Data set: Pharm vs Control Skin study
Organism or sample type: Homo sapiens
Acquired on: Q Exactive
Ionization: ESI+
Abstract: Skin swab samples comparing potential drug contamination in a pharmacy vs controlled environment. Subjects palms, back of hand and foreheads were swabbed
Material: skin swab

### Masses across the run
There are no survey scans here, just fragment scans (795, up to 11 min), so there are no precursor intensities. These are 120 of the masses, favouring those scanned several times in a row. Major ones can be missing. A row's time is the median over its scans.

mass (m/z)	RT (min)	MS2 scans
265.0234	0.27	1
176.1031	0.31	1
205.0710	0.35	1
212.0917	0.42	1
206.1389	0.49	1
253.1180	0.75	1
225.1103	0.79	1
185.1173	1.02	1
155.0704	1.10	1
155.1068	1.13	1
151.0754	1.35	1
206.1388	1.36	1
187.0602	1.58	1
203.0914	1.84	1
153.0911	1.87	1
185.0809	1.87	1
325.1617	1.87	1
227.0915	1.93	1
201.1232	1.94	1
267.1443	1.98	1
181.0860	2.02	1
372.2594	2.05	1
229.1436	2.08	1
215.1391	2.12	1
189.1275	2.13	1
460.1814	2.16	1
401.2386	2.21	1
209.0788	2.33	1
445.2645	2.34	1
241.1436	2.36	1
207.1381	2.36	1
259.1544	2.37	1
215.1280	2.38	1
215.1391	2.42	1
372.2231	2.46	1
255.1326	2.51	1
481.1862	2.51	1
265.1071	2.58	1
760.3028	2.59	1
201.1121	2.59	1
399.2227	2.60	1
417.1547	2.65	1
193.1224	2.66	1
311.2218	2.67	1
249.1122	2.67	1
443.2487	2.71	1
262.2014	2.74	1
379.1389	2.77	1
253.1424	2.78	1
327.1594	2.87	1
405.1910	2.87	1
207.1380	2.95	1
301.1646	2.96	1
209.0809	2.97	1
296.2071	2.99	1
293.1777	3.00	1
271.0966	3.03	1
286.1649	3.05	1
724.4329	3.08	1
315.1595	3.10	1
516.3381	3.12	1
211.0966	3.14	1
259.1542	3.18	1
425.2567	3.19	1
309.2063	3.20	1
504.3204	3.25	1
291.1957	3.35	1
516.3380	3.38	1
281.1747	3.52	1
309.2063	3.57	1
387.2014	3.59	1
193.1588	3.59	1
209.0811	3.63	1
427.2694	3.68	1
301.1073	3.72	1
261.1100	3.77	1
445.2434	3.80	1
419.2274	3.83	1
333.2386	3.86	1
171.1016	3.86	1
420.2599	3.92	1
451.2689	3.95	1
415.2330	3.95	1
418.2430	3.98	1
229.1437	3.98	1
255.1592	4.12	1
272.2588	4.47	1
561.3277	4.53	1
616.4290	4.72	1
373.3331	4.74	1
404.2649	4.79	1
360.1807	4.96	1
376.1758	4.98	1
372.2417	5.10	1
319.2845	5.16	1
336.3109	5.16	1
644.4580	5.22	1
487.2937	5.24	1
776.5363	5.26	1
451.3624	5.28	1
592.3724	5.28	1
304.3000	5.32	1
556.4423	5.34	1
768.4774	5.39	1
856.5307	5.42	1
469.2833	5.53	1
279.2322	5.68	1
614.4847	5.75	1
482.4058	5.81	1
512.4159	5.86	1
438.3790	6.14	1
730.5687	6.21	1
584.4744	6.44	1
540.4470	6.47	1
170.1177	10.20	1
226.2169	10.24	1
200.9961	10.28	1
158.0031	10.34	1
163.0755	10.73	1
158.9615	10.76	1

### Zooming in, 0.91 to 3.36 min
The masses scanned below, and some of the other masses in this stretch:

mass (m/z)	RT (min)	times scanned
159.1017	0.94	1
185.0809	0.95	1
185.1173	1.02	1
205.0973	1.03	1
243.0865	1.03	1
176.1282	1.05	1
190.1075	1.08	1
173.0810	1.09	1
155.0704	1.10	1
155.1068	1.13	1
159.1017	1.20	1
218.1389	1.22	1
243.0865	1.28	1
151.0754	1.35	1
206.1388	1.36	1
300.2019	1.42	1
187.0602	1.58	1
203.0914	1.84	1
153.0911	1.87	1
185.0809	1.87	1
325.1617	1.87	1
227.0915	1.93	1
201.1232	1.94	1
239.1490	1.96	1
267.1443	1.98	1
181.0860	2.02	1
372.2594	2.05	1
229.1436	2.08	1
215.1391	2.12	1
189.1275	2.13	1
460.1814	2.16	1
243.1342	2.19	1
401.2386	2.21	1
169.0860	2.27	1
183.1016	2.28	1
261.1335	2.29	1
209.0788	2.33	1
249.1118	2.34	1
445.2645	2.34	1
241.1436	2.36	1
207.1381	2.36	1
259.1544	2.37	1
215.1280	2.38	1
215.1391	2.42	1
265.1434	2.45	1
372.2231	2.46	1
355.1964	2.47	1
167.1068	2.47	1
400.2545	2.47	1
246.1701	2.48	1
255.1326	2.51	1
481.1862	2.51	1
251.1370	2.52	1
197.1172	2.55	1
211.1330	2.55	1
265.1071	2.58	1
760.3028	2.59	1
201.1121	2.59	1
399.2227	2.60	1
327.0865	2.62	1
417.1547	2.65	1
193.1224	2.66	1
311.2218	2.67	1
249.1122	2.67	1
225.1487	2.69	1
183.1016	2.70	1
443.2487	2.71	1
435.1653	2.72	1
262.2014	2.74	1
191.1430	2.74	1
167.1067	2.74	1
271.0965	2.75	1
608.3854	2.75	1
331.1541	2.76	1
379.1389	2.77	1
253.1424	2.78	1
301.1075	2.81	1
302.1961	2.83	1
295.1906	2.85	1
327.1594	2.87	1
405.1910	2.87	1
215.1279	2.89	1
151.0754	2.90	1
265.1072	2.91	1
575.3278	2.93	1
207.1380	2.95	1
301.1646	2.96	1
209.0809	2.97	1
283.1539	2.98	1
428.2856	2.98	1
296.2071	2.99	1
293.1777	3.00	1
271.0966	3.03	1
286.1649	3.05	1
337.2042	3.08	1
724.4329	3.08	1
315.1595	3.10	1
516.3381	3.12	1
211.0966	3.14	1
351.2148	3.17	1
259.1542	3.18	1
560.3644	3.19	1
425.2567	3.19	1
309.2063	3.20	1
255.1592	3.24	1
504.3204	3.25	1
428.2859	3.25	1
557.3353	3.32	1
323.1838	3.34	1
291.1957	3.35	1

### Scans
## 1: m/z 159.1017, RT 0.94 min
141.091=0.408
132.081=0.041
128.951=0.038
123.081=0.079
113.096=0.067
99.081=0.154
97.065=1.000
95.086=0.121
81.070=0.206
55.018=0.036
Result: Likely formula C8H14O3 ([M+H]+, ion C8H15O3+). (p = 0.95).
Peaks: 141.091: C8H13O2+ (loss of H2O); 123.081: C8H11O+ (loss of 2 H2O); 113.096: C7H13O+ (loss of CH2O2); 99.081: C6H11O+ (loss of C2H4O2); 97.065: C6H9O+ (loss of C2H6O2); 95.086: C7H11+ (loss of CH2O2 + H2O); 81.070: C6H9+ (loss of C2H6O3)

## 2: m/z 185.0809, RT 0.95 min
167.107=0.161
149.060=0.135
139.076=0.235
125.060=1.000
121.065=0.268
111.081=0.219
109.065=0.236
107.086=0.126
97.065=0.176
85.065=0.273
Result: Level 3: related to the [M+H]+ ion of Hydroxyphenyllactic acid, O=C(O)C(O)Cc1ccc(O)cc1, with +H2 (+2.0157 Da). Likely C9H12O4, observed as [M+H]+. Treat the relationship as a lead only.
Peaks: 149.060: C9H9O2+ (loss of 2 H2O); 139.076: C8H11O2+ (loss of CH2O2); 125.060: C7H9O2+ (loss of C2H4O2); 121.065: C8H9O+ (loss of CH2O2 + H2O); 111.081: C7H11O+ (loss of C2H2O3); 109.065: C7H9O+ (loss of C2H4O3); 97.065: C6H9O+ (loss of C3H4O3)

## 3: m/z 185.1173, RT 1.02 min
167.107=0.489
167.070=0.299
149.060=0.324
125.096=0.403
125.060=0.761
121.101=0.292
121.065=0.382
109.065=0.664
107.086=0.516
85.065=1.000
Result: Likely formula C10H16O3 ([M+H]+, ion C10H17O3+). (p = 0.87).
Peaks: 167.107: C10H15O2+ (loss of H2O); 125.096: C8H13O+ (loss of C2H4O2); 125.060: C7H9O2+ (loss of C3H8O); 121.101: C9H13+ (loss of CH2O2 + H2O); 121.065: C8H9O+; 109.065: C7H9O+ (loss of C3H8O2); 107.086: C8H11+ (loss of C2H6O3); 85.065: C5H9O+
Chance of each structure for C10H16O3 [M+H]+: 3-isopropenyl-6-oxoheptanoic acid, C=C(C)C(CCC(C)=O)CC(=O)O: 0.14; something else: 0.86

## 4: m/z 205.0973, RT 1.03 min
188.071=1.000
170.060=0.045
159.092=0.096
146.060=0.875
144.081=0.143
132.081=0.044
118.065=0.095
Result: Neutral formula C11H12N2O2 ([M+H]+); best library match Tryptophan, SMILES NC(Cc1c[nH]c2ccccc12)C(=O)O. Alternative with the same formula: O=C(O)CNCc1c[nH]c2ccccc12.
Peaks: 188.071: C11H10NO2+ (loss of NH3); 170.060: C11H8NO+ (loss of H2O + NH3); 159.092: C10H11N2+ (loss of CH2O2); 146.060: C9H8NO+ (loss of C2H5NO); 144.081: C10H10N+ (loss of CH3NO2); 132.081: C9H10N+ (loss of C2H3NO2); 118.065: C8H8N+ (loss of C3H5NO2)

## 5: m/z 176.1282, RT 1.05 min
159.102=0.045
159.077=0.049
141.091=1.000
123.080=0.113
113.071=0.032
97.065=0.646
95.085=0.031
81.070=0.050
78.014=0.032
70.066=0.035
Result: Likely formula C8H14O3 ([M+NH4]+, ion C8H18NO3+). (p = 0.91).
Peaks: 159.102: C8H15O3+ (loss of NH3); 141.091: C8H13O2+ (loss of H2O + NH3); 123.080: C8H11O+ (loss of 2 H2O + NH3); 97.065: C6H9O+; 81.070: C6H9+

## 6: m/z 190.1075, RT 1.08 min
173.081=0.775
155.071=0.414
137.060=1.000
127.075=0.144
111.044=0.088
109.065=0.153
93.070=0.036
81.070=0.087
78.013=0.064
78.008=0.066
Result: Composition C8H16NO4+; not identified further. (p = 1.00).
Peaks: 173.081: C8H13O4+ (loss of NH3); 155.071: C8H11O3+ (loss of H2O + NH3); 137.060: C8H9O2+ (loss of 2 H2O + NH3); 127.075: C7H11O2+ (loss of CH5NO2); 111.044: C6H7O2+; 109.065: C7H9O+; 81.070: C6H9+

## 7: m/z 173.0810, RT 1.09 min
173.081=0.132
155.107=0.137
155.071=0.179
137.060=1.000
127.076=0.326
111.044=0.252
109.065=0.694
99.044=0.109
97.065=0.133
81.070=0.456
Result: Composition C8H13O4+; not identified further. (p = 1.00).
Peaks: 173.081: precursor; 155.071: C8H11O3+ (loss of H2O); 137.060: C8H9O2+ (loss of 2 H2O); 127.076: C7H11O2+ (loss of CH2O2); 111.044: C6H7O2+ (loss of C2H6O2); 109.065: C7H9O+ (loss of CH2O2 + H2O); 99.044: C5H7O2+ (loss of C3H6O2); 97.065: C6H9O+ (loss of C2H4O3); 81.070: C6H9+ (loss of C2H4O4)

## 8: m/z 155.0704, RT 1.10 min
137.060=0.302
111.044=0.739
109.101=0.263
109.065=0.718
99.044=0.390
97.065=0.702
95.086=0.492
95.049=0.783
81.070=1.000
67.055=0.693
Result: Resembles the [M+H]+ spectrum of 2-(hydroxymethyl)benzoic acid (O=C(O)c1ccccc1CO, m/z 153.0546); the precursor differs by +H2. Ion C8H11O3+, neutral C8H10O3. The scaffold is a hypothesis.
Peaks: 137.060: C8H9O2+ (loss of H2O); 111.044: C6H7O2+ (loss of C2H4O); 109.065: C7H9O+ (loss of CH2O2); 99.044: C5H7O2+ (loss of C3H4O); 97.065: C6H9O+ (loss of C2H2O2); 95.049: C6H7O+ (loss of C2H4O2); 81.070: C6H9+ (loss of C2H2O3); 67.055: C5H7+ (loss of C3H4O3)

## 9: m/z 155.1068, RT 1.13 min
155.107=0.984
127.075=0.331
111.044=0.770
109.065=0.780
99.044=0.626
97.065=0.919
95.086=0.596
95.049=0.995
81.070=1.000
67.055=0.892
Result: Composition C9H15O2+; not identified further. (p = 1.00).
Peaks: 155.107: precursor; 127.075: C7H11O2+ (loss of C2H4); 111.044: C6H7O2+ (loss of C3H8); 109.065: C7H9O+ (loss of C2H6O); 99.044: C5H7O2+ (loss of C4H8); 97.065: C6H9O+ (loss of C3H6O); 95.086: C7H11+ (loss of C2H4O2); 95.049: C6H7O+ (loss of C3H8O); 81.070: C6H9+ (loss of C3H6O2); 67.055: C5H7+ (loss of C4H8O2)

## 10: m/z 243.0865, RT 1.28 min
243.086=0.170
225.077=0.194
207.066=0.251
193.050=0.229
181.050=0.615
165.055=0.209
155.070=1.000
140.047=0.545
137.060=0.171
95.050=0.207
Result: [M+H]+ of C11H14O6; best candidate, uncertain: 2,3-dihydroxy-1-(4-hydroxy-3,5-dimethoxyphenyl)propan-1-one, COc1cc(C(=O)C(O)CO)cc(OC)c1O. (p = 0.58).
Peaks: 243.086: precursor; 225.077: C11H13O5+ (loss of H2O); 207.066: C11H11O4+ (loss of 2 H2O); 193.050: C10H9O4+; 181.050: C9H9O4+ (loss of C2H6O2); 165.055: C9H9O3+ (loss of C2H6O3); 155.070: C8H11O3+ (loss of C3H4O3); 140.047: C7H8O3+•; 137.060: C8H9O2+; 95.050: C6H7O+
Chance of each structure for C11H14O6 [M+H]+: 2,3-dihydroxy-1-(4-hydroxy-3,5-dimethoxyphenyl)propan-1-one, COc1cc(C(=O)C(O)CO)cc(OC)c1O: 0.58; methyl 2-hydroxy-2-(4-hydroxy-3,5-dimethoxyphenyl)acetate, COC(=O)C(O)c1cc(OC)c(O)c(OC)c1: 0.03; something else: 0.39

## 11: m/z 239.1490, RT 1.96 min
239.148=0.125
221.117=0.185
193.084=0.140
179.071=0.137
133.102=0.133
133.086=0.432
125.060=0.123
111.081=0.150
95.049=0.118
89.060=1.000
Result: Likely formula C10H22O6 ([M+H]+, ion C10H23O6+). (p = 0.80).
Peaks: 239.148: precursor; 133.086: C6H13O3+; 125.060: C7H9O2+; 111.081: C7H11O+; 95.049: C6H7O+; 89.060: C4H9O2+
Chance of each structure for C10H22O6 [M+H]+: pentaethylene glycol, OCCOCCOCCOCCOCCO: 0.38; something else: 0.62

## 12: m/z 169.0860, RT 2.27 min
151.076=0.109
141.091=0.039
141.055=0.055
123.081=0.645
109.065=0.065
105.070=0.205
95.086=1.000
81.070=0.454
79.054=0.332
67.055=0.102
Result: Composition C9H13O3+; not identified further. (p = 1.00).
Peaks: 151.076: C9H11O2+ (loss of H2O); 141.055: C7H9O3+ (loss of C2H4); 123.081: C8H11O+ (loss of CH2O2); 109.065: C7H9O+ (loss of C2H4O2); 105.070: C8H9+ (loss of CH2O2 + H2O); 95.086: C7H11+ (loss of C2H2O3); 81.070: C6H9+ (loss of C3H4O3); 79.054: C6H7+ (loss of C3H6O3); 67.055: C5H7+

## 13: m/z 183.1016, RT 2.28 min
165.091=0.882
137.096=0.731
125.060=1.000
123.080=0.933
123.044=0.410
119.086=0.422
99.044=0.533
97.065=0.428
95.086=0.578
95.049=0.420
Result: Composition C10H15O3+; not identified further. (p = 1.00).
Peaks: 165.091: C10H13O2+ (loss of H2O); 137.096: C9H13O+ (loss of CH2O2); 125.060: C7H9O2+ (loss of C3H6O); 123.080: C8H11O+ (loss of C2H4O2); 123.044: C7H7O2+ (loss of C3H8O); 119.086: C9H11+ (loss of CH2O2 + H2O); 99.044: C5H7O2+ (loss of C5H8O); 97.065: C6H9O+ (loss of C4H6O2); 95.086: C7H11+ (loss of C3H4O3); 95.049: C6H7O+ (loss of C4H8O2)

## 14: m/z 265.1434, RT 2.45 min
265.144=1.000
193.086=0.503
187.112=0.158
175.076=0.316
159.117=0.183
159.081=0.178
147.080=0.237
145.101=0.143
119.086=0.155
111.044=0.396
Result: Composition C15H21O4+; not identified further. (p = 1.00).
Peaks: 265.144: precursor; 193.086: C11H13O3+ (loss of C4H8O); 187.112: C13H15O+ (loss of C2H6O3); 175.076: C11H11O2+ (loss of C4H10O2); 159.117: C12H15+; 159.081: C11H11O+; 147.080: C10H11O+; 145.101: C11H13+; 119.086: C9H11+; 111.044: C6H7O2+

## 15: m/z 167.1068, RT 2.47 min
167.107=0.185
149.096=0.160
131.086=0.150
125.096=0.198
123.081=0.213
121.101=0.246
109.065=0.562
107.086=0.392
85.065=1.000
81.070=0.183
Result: Composition C10H15O2+; not identified further. (p = 1.00).
Peaks: 167.107: precursor; 149.096: C10H13O+ (loss of H2O); 131.086: C10H11+ (loss of 2 H2O); 125.096: C8H13O+ (loss of C2H2O); 123.081: C8H11O+ (loss of C2H4O); 121.101: C9H13+ (loss of CH2O2); 109.065: C7H9O+ (loss of C3H6O); 107.086: C8H11+ (loss of C2H4O2); 85.065: C5H9O+ (loss of C5H6O); 81.070: C6H9+ (loss of C4H6O2)

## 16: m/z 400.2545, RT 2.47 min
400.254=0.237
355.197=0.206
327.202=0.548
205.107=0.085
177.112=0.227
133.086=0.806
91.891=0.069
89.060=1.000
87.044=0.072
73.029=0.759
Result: Tentative composition C17H38NO9+. (p = 0.62).
Peaks: 400.254: precursor; 355.197: C15H31O9+ (loss of C2H7N); 327.202: C14H31O8+ (loss of C3H7NO); 205.107: C9H17O5+; 177.112: C8H17O4+; 133.086: C6H13O3+; 89.060: C4H9O2+; 87.044: C4H7O2+; 73.029: C3H5O2+
Chance of each structure for C17H34O9 [M+NH4]+: CCOC(=O)CCOCCOCCOCCOCCOCCOCCO: 0.46; something else: 0.54

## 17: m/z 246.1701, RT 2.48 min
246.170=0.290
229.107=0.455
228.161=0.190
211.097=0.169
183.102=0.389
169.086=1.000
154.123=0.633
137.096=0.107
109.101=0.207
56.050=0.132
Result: Composition C12H24NO4+; not identified further. (p = 1.00).
Peaks: 246.170: precursor; 228.161: C12H22NO3+ (loss of H2O); 183.102: C10H15O3+; 169.086: C9H13O3+; 154.123: C9H16NO+ (loss of C3H8O3); 137.096: C9H13O+; 109.101: C8H13+; 56.050: C3H6N+

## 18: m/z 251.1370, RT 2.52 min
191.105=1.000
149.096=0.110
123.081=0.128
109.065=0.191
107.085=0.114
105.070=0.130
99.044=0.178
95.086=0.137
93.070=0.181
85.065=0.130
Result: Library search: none. Formula: undetermined. Low-mass fragments fit 149.096 C10H13O+, 123.081 C8H11O+, 109.065 C7H9O+, 107.085 C8H11+, 99.044 C5H7O2+, 95.086 C7H11+, 93.070 C7H9+, 85.065 C5H9O+.

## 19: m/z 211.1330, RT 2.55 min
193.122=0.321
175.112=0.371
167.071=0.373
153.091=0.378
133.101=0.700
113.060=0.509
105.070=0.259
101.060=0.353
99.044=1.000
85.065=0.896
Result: Composition C12H19O3+; not identified further. (p = 1.00).
Peaks: 193.122: C12H17O2+ (loss of H2O); 175.112: C12H15O+ (loss of 2 H2O); 167.071: C9H11O3+ (loss of C3H8); 153.091: C9H13O2+ (loss of C3H6O); 133.101: C10H13+ (loss of C2H6O3); 113.060: C6H9O2+ (loss of C6H10O); 105.070: C8H9+; 101.060: C5H9O2+; 99.044: C5H7O2+; 85.065: C5H9O+

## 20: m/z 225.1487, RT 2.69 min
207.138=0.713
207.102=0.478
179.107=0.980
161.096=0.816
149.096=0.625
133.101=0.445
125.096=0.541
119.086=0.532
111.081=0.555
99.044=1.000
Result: Composition C13H21O3+; not identified further. (p = 1.00).
Peaks: 207.138: C13H19O2+ (loss of H2O); 179.107: C11H15O2+ (loss of C2H6O); 161.096: C11H13O+; 149.096: C10H13O+ (loss of C3H8O2); 133.101: C10H13+ (loss of C3H8O3); 125.096: C8H13O+; 119.086: C9H11+; 111.081: C7H11O+; 99.044: C5H7O2+

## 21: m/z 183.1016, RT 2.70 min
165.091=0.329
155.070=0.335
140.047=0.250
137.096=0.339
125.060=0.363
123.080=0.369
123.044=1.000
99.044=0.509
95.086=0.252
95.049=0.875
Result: Composition C10H15O3+; not identified further. (p = 1.00).
Peaks: 165.091: C10H13O2+ (loss of H2O); 155.070: C8H11O3+ (loss of C2H4); 140.047: C7H8O3+•; 137.096: C9H13O+ (loss of CH2O2); 125.060: C7H9O2+ (loss of C3H6O); 123.080: C8H11O+ (loss of C2H4O2); 123.044: C7H7O2+ (loss of C3H8O); 99.044: C5H7O2+ (loss of C5H8O); 95.086: C7H11+ (loss of C3H4O3); 95.049: C6H7O+ (loss of C4H8O2)

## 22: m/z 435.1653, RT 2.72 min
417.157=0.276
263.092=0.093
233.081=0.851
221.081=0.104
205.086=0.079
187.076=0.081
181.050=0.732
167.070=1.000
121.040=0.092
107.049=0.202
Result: Likely formula C22H26O9 ([M+H]+, ion C22H27O9+). (p = 0.98).
Peaks: 263.092: C14H15O5+; 233.081: C13H13O4+; 221.081: C12H13O4+; 205.086: C12H13O3+; 187.076: C12H11O2+; 181.050: C9H9O4+; 167.070: C9H11O3+; 107.049: C7H7O+
Chance of each structure for C22H26O9 [M+H]+: Ciwujiatone, COc1cc(C(=O)C2COC(c3cc(OC)c(O)c(OC)c3)C2CO)cc(OC)c1O: 0.45; COc1cc(C2OCC3C2COC3(O)c2cc(OC)c(O)c(OC)c2)cc(OC)c1O (in silico): 0.03; something else: 0.52

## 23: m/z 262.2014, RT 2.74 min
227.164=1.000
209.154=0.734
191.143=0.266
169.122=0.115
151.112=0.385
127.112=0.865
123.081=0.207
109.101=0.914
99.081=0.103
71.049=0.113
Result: Likely formula C13H24O4 ([M+NH4]+, ion C13H28NO4+). (p = 0.99).
Peaks: 227.164: C13H23O3+ (loss of H2O + NH3); 209.154: C13H21O2+ (loss of 2 H2O + NH3); 191.143: C13H19O+; 169.122: C10H17O2+; 151.112: C10H15O+; 127.112: C8H15O+; 123.081: C8H11O+; 109.101: C8H13+; 99.081: C6H11O+; 71.049: C4H7O+
Chance of each structure for C13H24O4 [M+NH4]+: CC(=O)CCC(O)C1(C)CCC(C(C)(C)O)O1: 0.11; something else: 0.89

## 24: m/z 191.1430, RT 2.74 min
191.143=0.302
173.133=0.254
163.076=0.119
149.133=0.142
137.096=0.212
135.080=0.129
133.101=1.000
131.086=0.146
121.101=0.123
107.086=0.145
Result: Composition C13H19O+; not identified further. (p = 1.00).
Peaks: 191.143: precursor; 173.133: C13H17+ (loss of H2O); 149.133: C11H17+ (loss of C2H2O); 137.096: C9H13O+ (loss of C4H6); 135.080: C9H11O+ (loss of C4H8); 133.101: C10H13+ (loss of C3H6O); 131.086: C10H11+ (loss of C3H8O); 121.101: C9H13+ (loss of C4H6O); 107.086: C8H11+ (loss of C5H8O)

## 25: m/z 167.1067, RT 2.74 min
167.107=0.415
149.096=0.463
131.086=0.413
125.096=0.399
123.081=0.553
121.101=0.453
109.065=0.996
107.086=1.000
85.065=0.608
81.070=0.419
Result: Composition C10H15O2+; not identified further. (p = 1.00).
Peaks: 167.107: precursor; 149.096: C10H13O+ (loss of H2O); 131.086: C10H11+ (loss of 2 H2O); 125.096: C8H13O+ (loss of C2H2O); 123.081: C8H11O+ (loss of C2H4O); 121.101: C9H13+ (loss of CH2O2); 109.065: C7H9O+ (loss of C3H6O); 107.086: C8H11+ (loss of C2H4O2); 85.065: C5H9O+ (loss of C5H6O); 81.070: C6H9+ (loss of C4H6O2)

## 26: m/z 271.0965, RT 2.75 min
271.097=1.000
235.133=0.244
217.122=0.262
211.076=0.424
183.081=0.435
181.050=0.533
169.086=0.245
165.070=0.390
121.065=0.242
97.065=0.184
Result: Composition C16H15O4+; not identified further. (p = 0.99).
Peaks: 271.097: precursor; 211.076: C14H11O2+ (loss of C2H4O2); 183.081: C13H11O+ (loss of C3H4O3); 181.050: C9H9O4+ (loss of C7H6); 165.070: C13H9+; 121.065: C8H9O+; 97.065: C6H9O+

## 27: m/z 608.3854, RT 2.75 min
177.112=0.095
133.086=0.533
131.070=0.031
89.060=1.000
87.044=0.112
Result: [M+NH4]+ of C26H54O14. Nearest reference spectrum HO-PEG13-OH, OCCOCCOCCOCCOCCOCCOCCOCCOCCOCCOCCOCCOCCO; the fit is partial, so an isomer is as likely.
Peaks: 177.112: C8H17O4+; 133.086: C6H13O3+; 89.060: C4H9O2+; 87.044: C4H7O2+

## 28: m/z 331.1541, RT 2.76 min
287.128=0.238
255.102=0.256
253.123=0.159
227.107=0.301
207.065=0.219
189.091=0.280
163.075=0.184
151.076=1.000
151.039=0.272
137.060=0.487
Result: Composition C19H23O5+; not identified further. (p = 1.00).
Peaks: 287.128: C17H19O4+ (loss of C2H4O); 255.102: C16H15O3+ (loss of C3H8O2); 253.123: C17H17O2+ (loss of C2H6O3); 227.107: C15H15O2+; 207.065: C11H11O4+; 189.091: C12H13O2+; 163.075: C10H11O2+; 151.076: C9H11O2+; 151.039: C8H7O3+; 137.060: C8H9O2+

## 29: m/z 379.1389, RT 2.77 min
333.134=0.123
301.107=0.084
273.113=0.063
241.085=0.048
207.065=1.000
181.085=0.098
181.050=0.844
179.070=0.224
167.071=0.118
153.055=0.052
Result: Likely formula C19H22O8 ([M+H]+, ion C19H23O8+). (p = 0.96).
Peaks: 333.134: C18H21O6+ (loss of CH2O2); 301.107: C17H17O5+ (loss of C2H6O3); 273.113: C16H17O4+; 241.085: C15H13O3+; 207.065: C11H11O4+; 181.085: C10H13O3+; 181.050: C9H9O4+; 179.070: C10H11O3+; 167.071: C9H11O3+; 153.055: C8H9O3+
Chance of each structure for C19H22O8 [M+H]+: COc1cc(C(=O)C(CO)c2cc(OC)c(O)c(OC)c2)cc(OC)c1O: 0.19; COc1cc(C(=O)C(CO)Oc2c(OC)cccc2OC)cc(OC)c1O: 0.07; something else: 0.74

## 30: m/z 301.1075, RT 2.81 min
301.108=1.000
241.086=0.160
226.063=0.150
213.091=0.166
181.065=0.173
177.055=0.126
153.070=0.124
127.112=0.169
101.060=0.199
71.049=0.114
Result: Composition C17H17O5+; not identified further. (p = 0.99).
Peaks: 301.108: precursor; 241.086: C15H13O3+ (loss of C2H4O2); 226.063: C14H10O3+•; 213.091: C14H13O2+ (loss of C3H4O3); 181.065: C13H9O+; 177.055: C10H9O3+; 153.070: C12H9+; 101.060: C5H9O2+; 71.049: C4H7O+

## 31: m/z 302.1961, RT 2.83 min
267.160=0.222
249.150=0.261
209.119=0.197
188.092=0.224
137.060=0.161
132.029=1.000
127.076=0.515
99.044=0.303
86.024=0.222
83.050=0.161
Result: Likely formula C15H27NO5 ([M+H]+, ion C15H28NO5+). (p = 0.73).
Peaks: 267.160: C15H23O4+ (loss of H2O + NH3); 188.092: C8H14NO4+; 137.060: C8H9O2+; 132.029: C4H6NO4+; 127.076: C7H11O2+; 99.044: C5H7O2+; 86.024: C3H4NO2+; 83.050: C5H7O+

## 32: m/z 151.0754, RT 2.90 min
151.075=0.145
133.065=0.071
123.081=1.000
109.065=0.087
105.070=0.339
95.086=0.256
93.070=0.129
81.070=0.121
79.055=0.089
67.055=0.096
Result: Composition C9H11O2+; not identified further. (p = 1.00).
Peaks: 151.075: precursor; 133.065: C9H9O+ (loss of H2O); 123.081: C8H11O+ (loss of CO); 109.065: C7H9O+ (loss of C2H2O); 105.070: C8H9+ (loss of CH2O2); 95.086: C7H11+ (loss of C2O2); 93.070: C7H9+ (loss of C2H2O2); 81.070: C6H9+ (loss of C3H2O2); 79.055: C6H7+ (loss of C3H4O2); 67.055: C5H7+ (loss of C4H4O2)

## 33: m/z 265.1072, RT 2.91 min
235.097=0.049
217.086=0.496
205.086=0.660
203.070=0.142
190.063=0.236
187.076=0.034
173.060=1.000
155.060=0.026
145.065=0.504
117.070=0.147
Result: Composition C14H17O5+; not identified further. (p = 1.00).
Peaks: 235.097: C13H15O4+ (loss of CH2O); 217.086: C13H13O3+ (loss of CH4O2); 205.086: C12H13O3+ (loss of C2H4O2); 203.070: C12H11O3+ (loss of C2H6O2); 190.063: C11H10O3+•; 173.060: C11H9O2+ (loss of C3H8O3); 145.065: C10H9O+; 117.070: C9H9+

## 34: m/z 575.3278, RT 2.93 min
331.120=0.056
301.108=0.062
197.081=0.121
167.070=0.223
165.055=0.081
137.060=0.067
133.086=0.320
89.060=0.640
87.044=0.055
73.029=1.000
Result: Likely formula C25H50O14 ([M+H]+, ion C25H51O14+). (p = 0.89).
Peaks: 301.108: C17H17O5+; 197.081: C10H13O4+; 167.070: C9H11O3+; 165.055: C9H9O3+; 137.060: C8H9O2+; 133.086: C6H13O3+; 89.060: C4H9O2+; 87.044: C4H7O2+; 73.029: C3H5O2+
Chance of each structure for C25H50O14 [M+H]+: O=COCCOCCOCCOCCOCCOCCOCCOCCOCCOCCOCCOCCO (in silico): 0.16; O=C(O)CCOCCOCCOCCOCCOCCOCCOCCOCCOCCOCCOCCO: 0.06; COC(=O)COCCOCCOCCOCCOCCOCCOCCOCCOCCOCCOCCO: 0.04; something else: 0.74

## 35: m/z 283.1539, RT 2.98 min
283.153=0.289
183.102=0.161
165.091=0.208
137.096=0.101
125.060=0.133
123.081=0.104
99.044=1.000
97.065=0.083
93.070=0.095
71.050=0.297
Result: Composition C15H23O5+; not identified further. (p = 0.99).
Peaks: 283.153: precursor; 183.102: C10H15O3+; 165.091: C10H13O2+; 137.096: C9H13O+; 125.060: C7H9O2+; 123.081: C8H11O+; 99.044: C5H7O2+; 97.065: C6H9O+; 93.070: C7H9+; 71.050: C4H7O+

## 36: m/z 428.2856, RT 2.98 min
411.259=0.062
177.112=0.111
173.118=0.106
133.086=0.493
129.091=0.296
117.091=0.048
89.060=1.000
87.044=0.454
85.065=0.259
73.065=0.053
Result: [M+NH4]+ of C19H38O9; best candidate, uncertain: C=CCOCCOCCOCCOCCOCCOCCOCCOCCO. (p = 0.62).
Peaks: 411.259: C19H39O9+ (loss of NH3); 177.112: C8H17O4+; 173.118: C9H17O3+; 133.086: C6H13O3+; 129.091: C7H13O2+; 117.091: C6H13O2+; 89.060: C4H9O2+; 87.044: C4H7O2+; 85.065: C5H9O+; 73.065: C4H9O+
Chance of each structure for C19H38O9 [M+NH4]+: C=CCOCCOCCOCCOCCOCCOCCOCCOCCO: 0.62; C=C(C)OCCOCCOCCOCCOCCOCCOCCOCCO: 0.05; something else: 0.33

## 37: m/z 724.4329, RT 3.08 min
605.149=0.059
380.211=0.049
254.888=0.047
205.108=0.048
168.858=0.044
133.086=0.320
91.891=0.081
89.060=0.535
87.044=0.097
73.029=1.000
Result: Likely formula C31H62O17 ([M+NH4]+, ion C31H66NO17+). (p = 0.81).
Peaks: 205.108: C9H17O5+; 133.086: C6H13O3+; 89.060: C4H9O2+; 87.044: C4H7O2+; 73.029: C3H5O2+
Chance of each structure for C31H62O17 [M+NH4]+: O=C(O)CCOCCOCCOCCOCCOCCOCCOCCOCCOCCOCCOCCOCCOCCOCCO: 0.15; O=COCCOCCOCCOCCOCCOCCOCCOCCOCCOCCOCCOCCOCCOCCOCCO (in silico): 0.10; COC(=O)COCCOCCOCCOCCOCCOCCOCCOCCOCCOCCOCCOCCOCCOCCO: 0.08; something else: 0.67

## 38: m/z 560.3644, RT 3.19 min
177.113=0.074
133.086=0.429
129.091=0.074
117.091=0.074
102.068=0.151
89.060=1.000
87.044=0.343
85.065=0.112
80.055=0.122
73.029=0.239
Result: Likely formula C25H50O12 ([M+NH4]+, ion C25H54NO12+). (p = 0.90).
Peaks: 177.113: C8H17O4+; 133.086: C6H13O3+; 129.091: C7H13O2+; 117.091: C6H13O2+; 89.060: C4H9O2+; 87.044: C4H7O2+; 85.065: C5H9O+; 73.029: C3H5O2+
Chance of each structure for C25H50O12 [M+NH4]+: COC(=O)CCOCCOCCOCCOCCOCCOCCOCCOCCOCCOC(C)C: 0.12; CC(C)(C)OC(=O)CCOCCOCCOCCOCCOCCOCCOCCOCCOCCO: 0.11; C=CCOCCOCCOCCOCCOCCOCCOCCOCCOCCOCCOCCO: 0.09; OCCOCCOCCOCCOCCOCCOCCOCCOCCOCCOC1CCCCO1: 0.03; something else: 0.65

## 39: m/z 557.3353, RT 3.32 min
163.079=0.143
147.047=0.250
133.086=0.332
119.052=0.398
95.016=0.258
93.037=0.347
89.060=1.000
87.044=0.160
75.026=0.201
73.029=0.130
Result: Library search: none. Formula candidates: C26H53O10S+ 0.08. Low-mass fragments fit 133.086 C6H13O3+, 89.060 C4H9O2+, 87.044 C4H7O2+, 73.029 C3H5O2+. Often a marker: 133.086 (polyethylene glycol unit), 89.060 (polyethylene glycol unit); isomers are possible.

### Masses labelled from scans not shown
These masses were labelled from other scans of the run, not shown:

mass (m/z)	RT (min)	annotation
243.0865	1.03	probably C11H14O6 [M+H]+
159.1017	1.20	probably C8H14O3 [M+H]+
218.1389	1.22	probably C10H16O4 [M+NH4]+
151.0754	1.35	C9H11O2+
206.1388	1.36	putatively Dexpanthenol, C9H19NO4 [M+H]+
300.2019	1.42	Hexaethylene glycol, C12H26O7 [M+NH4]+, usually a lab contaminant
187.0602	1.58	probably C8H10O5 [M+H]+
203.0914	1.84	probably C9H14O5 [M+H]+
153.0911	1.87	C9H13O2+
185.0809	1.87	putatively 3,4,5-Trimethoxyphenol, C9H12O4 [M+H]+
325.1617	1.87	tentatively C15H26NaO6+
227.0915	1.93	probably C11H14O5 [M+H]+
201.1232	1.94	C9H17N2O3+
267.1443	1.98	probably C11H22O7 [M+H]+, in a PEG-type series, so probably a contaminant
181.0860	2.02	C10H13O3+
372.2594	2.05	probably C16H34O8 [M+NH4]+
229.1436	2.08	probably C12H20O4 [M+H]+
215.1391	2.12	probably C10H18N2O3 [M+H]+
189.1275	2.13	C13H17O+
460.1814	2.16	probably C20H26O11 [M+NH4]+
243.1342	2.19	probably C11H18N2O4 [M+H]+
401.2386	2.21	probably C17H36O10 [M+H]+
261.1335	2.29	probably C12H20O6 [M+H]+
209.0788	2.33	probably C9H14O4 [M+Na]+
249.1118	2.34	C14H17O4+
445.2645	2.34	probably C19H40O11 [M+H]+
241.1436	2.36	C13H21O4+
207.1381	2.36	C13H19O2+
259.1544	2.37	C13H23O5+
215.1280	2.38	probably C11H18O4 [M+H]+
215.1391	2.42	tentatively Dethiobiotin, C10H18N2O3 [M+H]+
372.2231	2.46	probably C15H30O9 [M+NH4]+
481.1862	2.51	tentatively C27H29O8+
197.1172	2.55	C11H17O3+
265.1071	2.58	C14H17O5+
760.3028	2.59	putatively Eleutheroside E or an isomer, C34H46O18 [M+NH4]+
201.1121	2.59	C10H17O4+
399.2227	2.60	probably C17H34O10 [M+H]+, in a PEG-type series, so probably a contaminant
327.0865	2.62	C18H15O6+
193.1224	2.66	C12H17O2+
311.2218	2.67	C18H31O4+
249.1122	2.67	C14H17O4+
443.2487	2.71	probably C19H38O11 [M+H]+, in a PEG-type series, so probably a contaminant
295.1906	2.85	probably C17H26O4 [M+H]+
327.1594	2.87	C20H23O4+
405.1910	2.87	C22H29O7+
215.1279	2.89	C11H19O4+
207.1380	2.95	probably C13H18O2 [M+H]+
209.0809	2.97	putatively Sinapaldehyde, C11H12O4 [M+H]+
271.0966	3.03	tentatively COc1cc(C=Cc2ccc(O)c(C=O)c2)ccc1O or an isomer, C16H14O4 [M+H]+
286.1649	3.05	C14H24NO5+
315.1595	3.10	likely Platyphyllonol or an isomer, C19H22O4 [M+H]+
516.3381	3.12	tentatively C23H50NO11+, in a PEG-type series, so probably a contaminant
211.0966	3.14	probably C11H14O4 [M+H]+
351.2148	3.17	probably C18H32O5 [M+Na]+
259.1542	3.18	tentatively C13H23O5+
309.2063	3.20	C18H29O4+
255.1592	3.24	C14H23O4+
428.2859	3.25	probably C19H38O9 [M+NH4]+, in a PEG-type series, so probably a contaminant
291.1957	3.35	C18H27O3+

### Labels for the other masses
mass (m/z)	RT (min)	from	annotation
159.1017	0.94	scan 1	probably C8H14O3 [M+H]+
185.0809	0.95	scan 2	probably C9H12O4 [M+H]+
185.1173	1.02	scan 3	probably C10H16O3 [M+H]+
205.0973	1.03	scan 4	putatively Tryptophan or an isomer, C11H12N2O2 [M+H]+
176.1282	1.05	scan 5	probably C8H14O3 [M+NH4]+
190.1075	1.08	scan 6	C8H16NO4+
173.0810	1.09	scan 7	C8H13O4+
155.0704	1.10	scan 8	probably C8H10O3 [M+H]+
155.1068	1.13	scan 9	C9H15O2+
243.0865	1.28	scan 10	tentatively 2,3-dihydroxy-1-(4-hydroxy-3,5-dimethoxyphenyl)propan-1-one, C11H14O6 [M+H]+
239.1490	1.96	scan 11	probably C10H22O6 [M+H]+
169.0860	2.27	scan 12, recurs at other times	C9H13O3+ (perhaps background, or a peak's tail)
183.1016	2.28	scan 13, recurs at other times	C10H15O3+ (perhaps background, or a peak's tail)
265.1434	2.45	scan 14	C15H21O4+
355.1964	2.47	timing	probably [M+H]+ of the molecule that gives 372.2231 (C15H30O9)
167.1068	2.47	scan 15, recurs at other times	C10H15O2+ (perhaps background, or a peak's tail)
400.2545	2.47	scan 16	tentatively C17H38NO9+
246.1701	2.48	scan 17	C12H24NO4+
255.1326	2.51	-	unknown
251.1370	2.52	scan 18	unknown
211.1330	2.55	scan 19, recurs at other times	C12H19O3+ (perhaps background, or a peak's tail)
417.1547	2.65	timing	probably [M+H-H2O]+ of the molecule that gives 435.1653 (C22H26O9)
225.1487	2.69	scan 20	C13H21O3+
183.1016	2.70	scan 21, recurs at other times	C10H15O3+ (perhaps background, or a peak's tail)
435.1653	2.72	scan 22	probably C22H26O9 [M+H]+
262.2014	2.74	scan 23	probably C13H24O4 [M+NH4]+
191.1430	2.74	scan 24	C13H19O+
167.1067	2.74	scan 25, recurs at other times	C10H15O2+ (perhaps background, or a peak's tail)
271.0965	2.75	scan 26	C16H15O4+
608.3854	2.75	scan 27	tentatively HO-PEG13-OH or an isomer, C26H54O14 [M+NH4]+, usually a lab contaminant
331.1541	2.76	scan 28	C19H23O5+
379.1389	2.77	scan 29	probably C19H22O8 [M+H]+
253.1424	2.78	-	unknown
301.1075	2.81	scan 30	C17H17O5+
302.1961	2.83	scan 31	probably C15H27NO5 [M+H]+
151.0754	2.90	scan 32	C9H11O2+
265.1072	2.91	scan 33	C14H17O5+
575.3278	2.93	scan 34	probably C25H50O14 [M+H]+
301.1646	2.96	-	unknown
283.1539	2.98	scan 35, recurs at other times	C15H23O5+ (perhaps background, or a peak's tail)
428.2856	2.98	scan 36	tentatively C=CCOCCOCCOCCOCCOCCOCCOCCOCCO, C19H38O9 [M+NH4]+, usually a lab contaminant
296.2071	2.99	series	likely a PEG-type polymer or detergent, in a series with steps of C2H4O
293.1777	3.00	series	likely a PEG-type polymer or detergent, in a series with steps of C2H4O
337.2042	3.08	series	likely a PEG-type polymer or detergent, in a series with steps of C2H4O
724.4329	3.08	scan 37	probably C31H62O17 [M+NH4]+
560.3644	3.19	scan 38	probably C25H50O12 [M+NH4]+, in a PEG-type series, so probably a contaminant
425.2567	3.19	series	likely a PEG-type polymer or detergent, in a series with steps of C2H4O
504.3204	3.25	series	likely a PEG-type polymer or detergent, in a series with steps of C2H4O
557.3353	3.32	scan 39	unknown
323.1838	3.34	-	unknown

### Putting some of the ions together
- At 2.46 min, 2 masses probably come from one molecule, C15H30O9: 372.2231 [M+NH4]+ and 355.1964 [M+H]+.
- At 2.72 min, 2 masses probably come from one molecule, C22H26O9: 435.1653 [M+H]+ and 417.1547 [M+H-H2O]+.